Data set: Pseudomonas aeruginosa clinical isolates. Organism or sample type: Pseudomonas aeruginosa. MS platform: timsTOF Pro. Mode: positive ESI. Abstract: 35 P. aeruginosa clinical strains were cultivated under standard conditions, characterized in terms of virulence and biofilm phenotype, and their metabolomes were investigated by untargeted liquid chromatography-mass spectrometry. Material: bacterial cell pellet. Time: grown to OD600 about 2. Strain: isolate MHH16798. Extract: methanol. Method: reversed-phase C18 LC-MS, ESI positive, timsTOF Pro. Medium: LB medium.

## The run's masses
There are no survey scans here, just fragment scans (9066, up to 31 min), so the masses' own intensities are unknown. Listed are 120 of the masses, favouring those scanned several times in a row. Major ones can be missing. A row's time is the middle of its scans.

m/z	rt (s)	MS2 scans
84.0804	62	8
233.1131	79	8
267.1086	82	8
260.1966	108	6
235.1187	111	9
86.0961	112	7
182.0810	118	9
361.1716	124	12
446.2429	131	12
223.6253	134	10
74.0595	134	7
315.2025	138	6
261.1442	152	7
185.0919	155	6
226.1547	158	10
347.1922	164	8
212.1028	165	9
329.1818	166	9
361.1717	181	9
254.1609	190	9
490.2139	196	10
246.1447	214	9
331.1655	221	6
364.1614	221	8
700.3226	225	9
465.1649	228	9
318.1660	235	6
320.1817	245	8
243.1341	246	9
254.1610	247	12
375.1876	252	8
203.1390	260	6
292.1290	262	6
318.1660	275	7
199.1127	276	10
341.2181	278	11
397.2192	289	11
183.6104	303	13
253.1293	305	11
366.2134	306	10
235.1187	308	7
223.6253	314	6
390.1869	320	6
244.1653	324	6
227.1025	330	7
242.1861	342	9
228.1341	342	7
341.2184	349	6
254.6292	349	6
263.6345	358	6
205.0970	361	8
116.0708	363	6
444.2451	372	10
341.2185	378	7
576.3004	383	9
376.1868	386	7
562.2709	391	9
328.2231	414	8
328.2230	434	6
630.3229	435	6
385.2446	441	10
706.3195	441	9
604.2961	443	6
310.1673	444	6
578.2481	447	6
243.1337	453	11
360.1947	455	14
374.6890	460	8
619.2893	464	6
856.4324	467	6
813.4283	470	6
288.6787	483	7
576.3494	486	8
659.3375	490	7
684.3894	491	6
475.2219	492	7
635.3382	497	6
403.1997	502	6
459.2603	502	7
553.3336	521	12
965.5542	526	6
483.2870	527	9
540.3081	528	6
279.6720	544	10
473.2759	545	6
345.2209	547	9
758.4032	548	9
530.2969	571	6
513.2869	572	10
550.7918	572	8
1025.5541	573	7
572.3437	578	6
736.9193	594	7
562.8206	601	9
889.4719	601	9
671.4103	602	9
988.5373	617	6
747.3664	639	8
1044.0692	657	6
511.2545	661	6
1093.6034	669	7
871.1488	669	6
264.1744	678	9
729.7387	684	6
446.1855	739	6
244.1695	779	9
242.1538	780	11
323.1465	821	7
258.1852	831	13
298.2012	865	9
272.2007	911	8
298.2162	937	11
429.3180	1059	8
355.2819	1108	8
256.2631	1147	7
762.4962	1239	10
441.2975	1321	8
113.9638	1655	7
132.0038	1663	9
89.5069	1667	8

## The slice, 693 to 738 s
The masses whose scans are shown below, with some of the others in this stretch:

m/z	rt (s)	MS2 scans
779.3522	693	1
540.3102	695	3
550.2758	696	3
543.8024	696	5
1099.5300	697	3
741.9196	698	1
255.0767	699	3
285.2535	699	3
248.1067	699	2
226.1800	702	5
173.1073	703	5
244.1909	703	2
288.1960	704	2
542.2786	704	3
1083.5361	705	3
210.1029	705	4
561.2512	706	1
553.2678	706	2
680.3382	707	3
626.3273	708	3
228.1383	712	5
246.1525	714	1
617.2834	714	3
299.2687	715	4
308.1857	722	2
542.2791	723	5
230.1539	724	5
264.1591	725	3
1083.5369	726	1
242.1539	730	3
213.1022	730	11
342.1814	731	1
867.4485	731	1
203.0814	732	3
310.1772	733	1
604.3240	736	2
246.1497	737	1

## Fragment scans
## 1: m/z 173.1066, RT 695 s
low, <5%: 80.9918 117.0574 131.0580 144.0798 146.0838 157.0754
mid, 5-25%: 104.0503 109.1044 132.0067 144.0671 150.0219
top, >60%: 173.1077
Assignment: Best ion formula, uncertain: C11H13N2+. A better scan would help confirm this.

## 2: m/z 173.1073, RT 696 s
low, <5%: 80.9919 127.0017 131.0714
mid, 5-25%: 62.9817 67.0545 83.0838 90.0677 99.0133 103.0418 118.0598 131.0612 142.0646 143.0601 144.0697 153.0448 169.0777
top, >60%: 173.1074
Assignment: Composition C11H13N2+; not identified further. A better scan would help confirm this.

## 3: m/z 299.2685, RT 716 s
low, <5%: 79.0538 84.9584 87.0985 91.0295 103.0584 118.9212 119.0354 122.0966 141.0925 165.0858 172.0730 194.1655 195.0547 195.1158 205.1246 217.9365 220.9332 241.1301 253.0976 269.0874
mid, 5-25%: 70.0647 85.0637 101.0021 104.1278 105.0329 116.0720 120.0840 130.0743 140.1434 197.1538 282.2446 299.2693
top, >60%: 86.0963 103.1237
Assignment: C17H35N2O2+; most likely C17H34N2O2 as [M+H]+. No structure assigned.
Peaks:
- 70.0647 C4H8N+
- 79.0538 C6H7+
- 86.0963 C5H12N+
- 103.1237 C5H15N2+ loss of C12H20O2
- 105.0329 C7H5O+
- 122.0966 C8H12N+
- 140.1434 C9H18N+ loss of C8H17NO2
- 197.1538 C12H21O2+ loss of C5H14N2
- 299.2693 C17H35N2O2+ precursor
Candidates for C17H34N2O2 [M+H]+, with the chance of each:
- N-[5-(hexanoylamino)pentyl]hexanamide, CCCCCC(=O)NCCCCCNC(=O)CCCCC, p=14%
- something else, p=86%

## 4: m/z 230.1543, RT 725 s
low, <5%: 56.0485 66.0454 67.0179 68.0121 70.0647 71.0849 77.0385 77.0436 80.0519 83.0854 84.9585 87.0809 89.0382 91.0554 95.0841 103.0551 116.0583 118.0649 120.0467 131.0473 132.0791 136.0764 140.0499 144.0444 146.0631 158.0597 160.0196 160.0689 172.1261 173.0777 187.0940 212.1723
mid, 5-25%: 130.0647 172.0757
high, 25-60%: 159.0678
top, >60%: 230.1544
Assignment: C15H20NO+; most likely C15H19NO as [M+H]+. No structure assigned.
Peaks:
- 56.0485 C3H6N+ loss of C12H14O
- 67.0179 C4H3O+ loss of C11H17N
- 68.0121 C3H2NO+ loss of C12H18
- 70.0647 C4H8N+ loss of C11H12O
- 77.0385 C6H5+ loss of C9H15NO
- 83.0854 C6H11+ loss of C9H9NO
- 87.0809 C5H11O+ loss of C10H9N
- 103.0551 C8H7+ loss of C7H13NO
- 118.0649 C8H8N+ loss of C7H12O
- 130.0647 C9H8N+ loss of C6H12O
- 136.0764 C8H10NO+ loss of C7H10
- 144.0444 C9H6NO+ loss of C6H14
- 158.0597 C10H8NO+ loss of C5H12
- 159.0678 C10H9NO+•
- 172.0757 C11H10NO+ loss of C4H10
- 230.1544 C15H20NO+ precursor
Candidates for C15H19NO [M+H]+, with the chance of each:
- 2-hexyl-1H-quinolin-4-one, CCCCCCc1cc(=O)c2ccccc2[nH]1 (in silico), p=19%
- 2-(2,3-dimethylbutyl)quinoline-4-one, CC(C)C(C)Cc1cc(=O)c2ccccc2[nH]1, p=5%
- 2-(4-methylpentan-2-yl)-1H-quinolin-4-one, CC(C)CC(C)c1cc(=O)c2ccccc2[nH]1, p=4%
- something else, p=72%

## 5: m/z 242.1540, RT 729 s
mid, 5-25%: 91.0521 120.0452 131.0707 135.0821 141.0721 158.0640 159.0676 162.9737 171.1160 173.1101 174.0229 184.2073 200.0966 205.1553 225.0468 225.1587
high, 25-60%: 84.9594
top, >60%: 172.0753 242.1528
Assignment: Composition C16H20NO+; not identified further.

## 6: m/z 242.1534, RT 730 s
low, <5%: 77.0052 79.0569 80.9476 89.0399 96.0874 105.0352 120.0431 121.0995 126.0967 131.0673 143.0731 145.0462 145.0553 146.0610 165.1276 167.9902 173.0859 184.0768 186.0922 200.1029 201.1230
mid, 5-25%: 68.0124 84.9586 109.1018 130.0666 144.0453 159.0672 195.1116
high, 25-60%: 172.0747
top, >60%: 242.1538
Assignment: Composition C16H20NO+; not identified further. Class: Quinolines and derivatives.
Peaks:
- 68.0124 C3H2NO+ loss of C13H18
- 109.1018 C8H13+ loss of C8H7NO
- 144.0453 C9H6NO+ loss of C7H14
- 146.0610 C9H8NO+ loss of C7H12
- 159.0672 C10H9NO+•
- 165.1276 C11H17O+ loss of C5H3N
- 172.0747 C11H10NO+ loss of C5H10
- 186.0922 C12H12NO+ loss of C4H8
- 242.1538 C16H20NO+ precursor

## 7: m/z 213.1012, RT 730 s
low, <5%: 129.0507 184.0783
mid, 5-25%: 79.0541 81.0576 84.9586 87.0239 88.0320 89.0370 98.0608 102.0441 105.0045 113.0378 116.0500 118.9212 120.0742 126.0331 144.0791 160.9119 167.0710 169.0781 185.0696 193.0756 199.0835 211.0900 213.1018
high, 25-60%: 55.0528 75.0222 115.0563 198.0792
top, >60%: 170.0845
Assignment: C13H13N2O+; most likely C13H12N2O as [M+H]+. No structure assigned. A better scan would help confirm this.
Peaks:
- 79.0541 C6H7+ loss of C7H6N2O
- 98.0608 C5H8NO+ loss of C8H5N
- 113.0378 C9H5+ loss of C4H8N2O
- 116.0500 C8H6N+ loss of C5H7NO
- 170.0845 C11H10N2+•
- 198.0792 C12H10N2O+•
- 213.1018 C13H13N2O+ precursor
Candidates for C13H12N2O [M+H]+, with the chance of each:
- Harmine, COc1ccc2c(c1)[nH]c1c(C)nccc12, p=29%
- 6-Methoxyharman, COc1ccc2[nH]c3c(C)nccc3c2c1, p=6%
- something else, p=65%

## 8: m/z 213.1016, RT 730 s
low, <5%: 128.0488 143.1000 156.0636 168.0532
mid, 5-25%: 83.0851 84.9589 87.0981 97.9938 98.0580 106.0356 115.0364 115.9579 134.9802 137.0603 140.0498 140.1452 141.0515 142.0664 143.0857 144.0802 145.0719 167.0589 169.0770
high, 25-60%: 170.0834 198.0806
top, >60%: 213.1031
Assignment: Composition C13H13N2O+; not identified further.

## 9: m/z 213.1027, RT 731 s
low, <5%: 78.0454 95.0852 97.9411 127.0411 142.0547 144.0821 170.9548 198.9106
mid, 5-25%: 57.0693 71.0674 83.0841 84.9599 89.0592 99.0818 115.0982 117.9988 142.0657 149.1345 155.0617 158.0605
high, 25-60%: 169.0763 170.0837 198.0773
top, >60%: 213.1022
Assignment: C13H13N2O+; most likely C13H12N2O as [M+H]+. No structure assigned.

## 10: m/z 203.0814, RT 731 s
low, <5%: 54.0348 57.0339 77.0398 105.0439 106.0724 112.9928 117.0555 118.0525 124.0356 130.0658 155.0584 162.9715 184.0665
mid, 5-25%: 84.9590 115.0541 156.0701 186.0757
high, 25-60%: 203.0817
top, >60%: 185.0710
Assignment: [M+H]+ of C11H10N2O2, probably Vasicinone, O=c1c2ccccc2nc2n1CCC2O. A better scan would help confirm this.
Peaks:
- 54.0348 C3H4N+ loss of C8H7NO2
- 115.0541 C9H7+ loss of C2H4N2O2
- 130.0658 C9H8N+ loss of C2H3NO2
- 185.0710 C11H9N2O+ loss of H2O
- 203.0817 C11H11N2O2+ precursor
Candidates for C11H10N2O2 [M+H]+, with the chance of each:
- Vasicinone, O=c1c2ccccc2nc2n1CCC2O, p=83%
- something else, p=17%

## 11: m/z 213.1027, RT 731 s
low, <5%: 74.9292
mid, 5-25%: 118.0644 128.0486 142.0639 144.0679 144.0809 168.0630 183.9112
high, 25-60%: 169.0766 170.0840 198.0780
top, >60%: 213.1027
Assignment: [M+H]+ of C13H12N2O, probably Harmine, COc1ccc2c(c1)[nH]c1c(C)nccc12. Class: Harmala alkaloids.
Peaks:
- 118.0644 C8H8N+ loss of C5H5NO
- 128.0486 C9H6N+ loss of C4H7NO
- 144.0679 C9H8N2+•
- 144.0809 C10H10N+ loss of C3H3NO
- 169.0766 C11H9N2+ loss of C2H4O
- 170.0840 C11H10N2+•
- 198.0780 C12H10N2O+•
- 213.1027 C13H13N2O+ precursor
Candidates for C13H12N2O [M+H]+, with the chance of each:
- Harmine, COc1ccc2c(c1)[nH]c1c(C)nccc12, p=84%
- something else, p=16%

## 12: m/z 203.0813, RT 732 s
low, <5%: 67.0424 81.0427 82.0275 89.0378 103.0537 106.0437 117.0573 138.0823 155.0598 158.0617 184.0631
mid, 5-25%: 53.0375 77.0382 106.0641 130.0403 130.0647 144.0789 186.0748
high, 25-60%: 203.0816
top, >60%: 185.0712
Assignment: Tentatively Vasicinone, O=c1c2ccccc2nc2n1CCC2O (C11H10N2O2, [M+H]+). Class: Diazanaphthalenes.
Peaks:
- 77.0382 C6H5+ loss of C5H6N2O2
- 89.0378 C7H5+ loss of C4H6N2O2
- 130.0647 C9H8N+ loss of C2H3NO2
- 185.0712 C11H9N2O+ loss of H2O
- 203.0816 C11H11N2O2+ precursor
Candidates for C11H10N2O2 [M+H]+, with the chance of each:
- Vasicinone, O=c1c2ccccc2nc2n1CCC2O, p=63%
- something else, p=37%

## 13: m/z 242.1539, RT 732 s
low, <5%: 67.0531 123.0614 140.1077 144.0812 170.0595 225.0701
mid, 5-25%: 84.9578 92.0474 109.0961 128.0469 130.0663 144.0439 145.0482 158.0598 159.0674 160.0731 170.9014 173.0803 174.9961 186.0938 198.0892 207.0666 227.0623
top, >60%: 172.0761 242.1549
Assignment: Composition C16H20NO+; not identified further. A better scan would help confirm this.

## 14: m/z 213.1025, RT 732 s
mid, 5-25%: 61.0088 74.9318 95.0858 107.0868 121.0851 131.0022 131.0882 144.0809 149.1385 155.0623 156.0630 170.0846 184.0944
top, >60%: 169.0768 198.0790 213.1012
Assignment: C13H13N2O+; most likely C13H12N2O as [M+H]+. No structure assigned.
Peaks:
- 144.0809 C10H10N+ loss of C3H3NO
- 169.0768 C11H9N2+ loss of C2H4O
- 198.0790 C12H10N2O+•
- 213.1012 C13H13N2O+ precursor
Candidates for C13H12N2O [M+H]+, with the chance of each:
- Harmine, COc1ccc2c(c1)[nH]c1c(C)nccc12, p=29%
- 7-methoxy-1-methyl-5H-pyrido[4,3-b]indole, COc1ccc2c(c1)[nH]c1ccnc(C)c12, p=13%
- 6-Methoxyharman, COc1ccc2[nH]c3c(C)nccc3c2c1, p=8%
- something else, p=50%

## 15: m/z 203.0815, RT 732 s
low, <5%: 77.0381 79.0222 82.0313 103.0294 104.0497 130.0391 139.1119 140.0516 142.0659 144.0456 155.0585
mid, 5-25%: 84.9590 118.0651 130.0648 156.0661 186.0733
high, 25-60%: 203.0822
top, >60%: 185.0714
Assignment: Tentatively Vasicinone, O=c1c2ccccc2nc2n1CCC2O (C11H10N2O2, [M+H]+).
Peaks:
- 104.0497 C7H6N+ loss of C4H5NO2
- 118.0651 C8H8N+ loss of C3H3NO2
- 130.0648 C9H8N+ loss of C2H3NO2
- 142.0659 C10H8N+ loss of CH3NO2
- 185.0714 C11H9N2O+ loss of H2O
- 203.0822 C11H11N2O2+ precursor
Candidates for C11H10N2O2 [M+H]+, with the chance of each:
- Vasicinone, O=c1c2ccccc2nc2n1CCC2O, p=64%
- something else, p=36%

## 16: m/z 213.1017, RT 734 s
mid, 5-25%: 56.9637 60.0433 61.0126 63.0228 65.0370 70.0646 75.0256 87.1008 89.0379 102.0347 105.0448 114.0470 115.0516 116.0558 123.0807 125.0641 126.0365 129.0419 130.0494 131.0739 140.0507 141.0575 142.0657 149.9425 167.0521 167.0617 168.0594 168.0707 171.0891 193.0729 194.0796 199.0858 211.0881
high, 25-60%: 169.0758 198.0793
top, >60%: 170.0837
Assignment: C13H13N2O+; most likely C13H12N2O as [M+H]+. No structure assigned.

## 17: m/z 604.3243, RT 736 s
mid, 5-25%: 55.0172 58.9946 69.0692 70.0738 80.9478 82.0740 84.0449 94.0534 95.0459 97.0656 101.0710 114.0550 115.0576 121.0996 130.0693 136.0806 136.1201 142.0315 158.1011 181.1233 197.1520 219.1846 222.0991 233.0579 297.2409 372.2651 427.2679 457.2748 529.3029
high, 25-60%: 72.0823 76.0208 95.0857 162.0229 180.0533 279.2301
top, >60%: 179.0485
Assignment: Fragments with one fitting formula: 114.0550 C5H8NO2+, 101.0710 C4H9N2O+, 95.0857 C7H11+, 84.0449 C4H6NO+.

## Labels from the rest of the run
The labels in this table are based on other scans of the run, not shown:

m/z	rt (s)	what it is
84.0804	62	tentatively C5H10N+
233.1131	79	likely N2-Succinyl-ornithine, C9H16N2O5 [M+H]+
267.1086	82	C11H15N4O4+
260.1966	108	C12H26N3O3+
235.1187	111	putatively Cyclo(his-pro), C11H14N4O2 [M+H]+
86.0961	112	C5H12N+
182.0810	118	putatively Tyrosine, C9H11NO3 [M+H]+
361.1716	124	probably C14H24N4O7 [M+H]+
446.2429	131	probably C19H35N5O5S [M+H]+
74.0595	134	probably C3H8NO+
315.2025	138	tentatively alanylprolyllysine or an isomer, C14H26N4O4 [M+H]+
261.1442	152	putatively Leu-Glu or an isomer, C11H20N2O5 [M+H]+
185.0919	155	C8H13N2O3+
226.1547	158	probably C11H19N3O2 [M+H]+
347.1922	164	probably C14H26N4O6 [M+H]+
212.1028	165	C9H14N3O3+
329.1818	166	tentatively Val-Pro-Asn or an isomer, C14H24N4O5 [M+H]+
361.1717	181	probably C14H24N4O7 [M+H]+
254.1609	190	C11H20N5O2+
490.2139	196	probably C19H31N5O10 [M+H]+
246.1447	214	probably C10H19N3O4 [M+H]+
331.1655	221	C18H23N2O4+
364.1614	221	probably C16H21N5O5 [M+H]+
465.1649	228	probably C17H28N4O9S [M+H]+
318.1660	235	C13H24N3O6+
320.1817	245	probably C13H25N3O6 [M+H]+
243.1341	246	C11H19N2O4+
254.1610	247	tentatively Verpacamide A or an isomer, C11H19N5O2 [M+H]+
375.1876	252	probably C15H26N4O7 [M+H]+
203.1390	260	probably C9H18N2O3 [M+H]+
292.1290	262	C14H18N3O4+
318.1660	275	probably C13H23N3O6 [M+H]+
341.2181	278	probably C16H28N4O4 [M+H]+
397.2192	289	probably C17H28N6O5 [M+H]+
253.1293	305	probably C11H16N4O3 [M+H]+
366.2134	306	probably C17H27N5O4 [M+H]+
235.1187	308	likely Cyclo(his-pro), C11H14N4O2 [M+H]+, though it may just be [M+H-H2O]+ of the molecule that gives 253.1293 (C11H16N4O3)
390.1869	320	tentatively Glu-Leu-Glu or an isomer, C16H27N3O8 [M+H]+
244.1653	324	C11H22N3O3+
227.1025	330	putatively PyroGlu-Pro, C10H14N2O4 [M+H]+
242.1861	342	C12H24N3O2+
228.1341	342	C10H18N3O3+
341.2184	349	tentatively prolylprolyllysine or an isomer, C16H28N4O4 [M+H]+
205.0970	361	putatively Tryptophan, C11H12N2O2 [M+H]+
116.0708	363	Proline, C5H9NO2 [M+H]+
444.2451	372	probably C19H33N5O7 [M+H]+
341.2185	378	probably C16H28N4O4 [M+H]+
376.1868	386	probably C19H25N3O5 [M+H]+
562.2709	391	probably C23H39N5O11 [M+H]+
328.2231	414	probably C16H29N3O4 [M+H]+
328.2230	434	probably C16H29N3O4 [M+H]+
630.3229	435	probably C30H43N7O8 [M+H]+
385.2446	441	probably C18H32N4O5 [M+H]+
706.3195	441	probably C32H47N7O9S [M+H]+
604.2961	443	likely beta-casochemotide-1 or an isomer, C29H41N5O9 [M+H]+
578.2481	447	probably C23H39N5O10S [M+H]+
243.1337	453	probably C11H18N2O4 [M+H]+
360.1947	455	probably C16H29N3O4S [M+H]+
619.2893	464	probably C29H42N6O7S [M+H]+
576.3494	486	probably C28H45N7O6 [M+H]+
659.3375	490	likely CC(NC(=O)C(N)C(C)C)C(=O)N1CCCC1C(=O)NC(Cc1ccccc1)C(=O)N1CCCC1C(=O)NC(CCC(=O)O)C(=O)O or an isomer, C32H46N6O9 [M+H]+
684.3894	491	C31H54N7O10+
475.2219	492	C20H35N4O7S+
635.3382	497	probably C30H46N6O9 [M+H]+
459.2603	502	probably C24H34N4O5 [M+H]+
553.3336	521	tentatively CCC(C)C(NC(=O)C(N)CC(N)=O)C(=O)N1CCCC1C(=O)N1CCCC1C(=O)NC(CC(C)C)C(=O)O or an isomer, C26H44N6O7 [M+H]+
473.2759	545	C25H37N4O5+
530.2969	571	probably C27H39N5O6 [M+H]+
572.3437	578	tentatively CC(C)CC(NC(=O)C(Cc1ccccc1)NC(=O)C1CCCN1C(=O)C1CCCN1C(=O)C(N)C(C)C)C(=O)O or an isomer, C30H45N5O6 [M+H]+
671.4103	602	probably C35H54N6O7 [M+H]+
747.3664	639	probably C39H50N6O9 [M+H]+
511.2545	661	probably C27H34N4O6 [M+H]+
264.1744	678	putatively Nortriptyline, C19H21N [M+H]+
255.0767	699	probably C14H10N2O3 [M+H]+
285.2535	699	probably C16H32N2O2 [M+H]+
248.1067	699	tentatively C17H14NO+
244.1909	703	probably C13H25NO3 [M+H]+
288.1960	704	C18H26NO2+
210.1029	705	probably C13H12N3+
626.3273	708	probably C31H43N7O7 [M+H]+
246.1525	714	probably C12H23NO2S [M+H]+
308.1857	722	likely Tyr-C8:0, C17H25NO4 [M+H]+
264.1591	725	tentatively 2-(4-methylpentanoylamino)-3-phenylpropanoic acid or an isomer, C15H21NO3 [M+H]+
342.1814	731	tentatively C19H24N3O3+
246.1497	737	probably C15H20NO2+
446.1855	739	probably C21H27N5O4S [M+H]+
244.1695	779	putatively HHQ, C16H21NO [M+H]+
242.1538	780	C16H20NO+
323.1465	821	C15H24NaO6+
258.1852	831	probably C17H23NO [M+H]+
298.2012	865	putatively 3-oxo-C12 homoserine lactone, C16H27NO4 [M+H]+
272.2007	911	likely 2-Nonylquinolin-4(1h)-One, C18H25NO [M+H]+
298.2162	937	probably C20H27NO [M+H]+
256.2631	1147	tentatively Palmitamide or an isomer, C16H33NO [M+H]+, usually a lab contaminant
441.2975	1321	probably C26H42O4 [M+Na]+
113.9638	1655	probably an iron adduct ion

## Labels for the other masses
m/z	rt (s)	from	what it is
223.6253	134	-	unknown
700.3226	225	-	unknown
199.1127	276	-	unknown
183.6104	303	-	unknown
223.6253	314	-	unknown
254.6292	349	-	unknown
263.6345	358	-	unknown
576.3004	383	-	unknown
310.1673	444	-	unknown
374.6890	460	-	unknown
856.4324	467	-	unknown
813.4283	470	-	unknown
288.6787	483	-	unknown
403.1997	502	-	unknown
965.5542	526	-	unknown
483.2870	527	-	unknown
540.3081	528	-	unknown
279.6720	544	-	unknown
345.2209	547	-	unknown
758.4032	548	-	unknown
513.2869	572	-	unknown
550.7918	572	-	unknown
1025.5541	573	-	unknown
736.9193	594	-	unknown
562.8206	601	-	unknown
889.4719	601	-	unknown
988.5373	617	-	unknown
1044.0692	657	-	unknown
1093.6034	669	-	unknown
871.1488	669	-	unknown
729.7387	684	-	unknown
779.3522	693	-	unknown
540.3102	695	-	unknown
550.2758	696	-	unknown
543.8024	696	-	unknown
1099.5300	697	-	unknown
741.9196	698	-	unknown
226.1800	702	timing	probably [M+H-H2O]+ of the molecule that gives 244.1909 (C13H25NO3)
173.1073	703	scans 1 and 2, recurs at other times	tentatively C11H13N2+ (perhaps background, or a peak's tail)
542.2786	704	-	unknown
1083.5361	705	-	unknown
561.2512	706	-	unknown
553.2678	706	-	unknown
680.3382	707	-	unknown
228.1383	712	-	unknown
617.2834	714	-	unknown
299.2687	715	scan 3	probably C17H34N2O2 [M+H]+
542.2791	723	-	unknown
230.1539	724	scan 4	probably C15H19NO [M+H]+
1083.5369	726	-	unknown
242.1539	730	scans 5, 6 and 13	probably C16H20NO+
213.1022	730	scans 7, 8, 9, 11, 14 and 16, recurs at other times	likely Harmine, C13H12N2O [M+H]+ (perhaps background, or a peak's tail)
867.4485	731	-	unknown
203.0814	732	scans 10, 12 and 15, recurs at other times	likely Vasicinone, C11H10N2O2 [M+H]+ (perhaps background, or a peak's tail)
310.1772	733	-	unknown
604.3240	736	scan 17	unknown
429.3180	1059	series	likely an ethoxylated polymer, one of a series with steps of C2H4O
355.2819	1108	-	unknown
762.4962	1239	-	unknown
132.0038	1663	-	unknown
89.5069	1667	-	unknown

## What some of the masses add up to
- At 703 s, 2 masses probably come from one molecule, C13H25NO3: 244.1909 [M+H]+ and 226.1800 [M+H-H2O]+.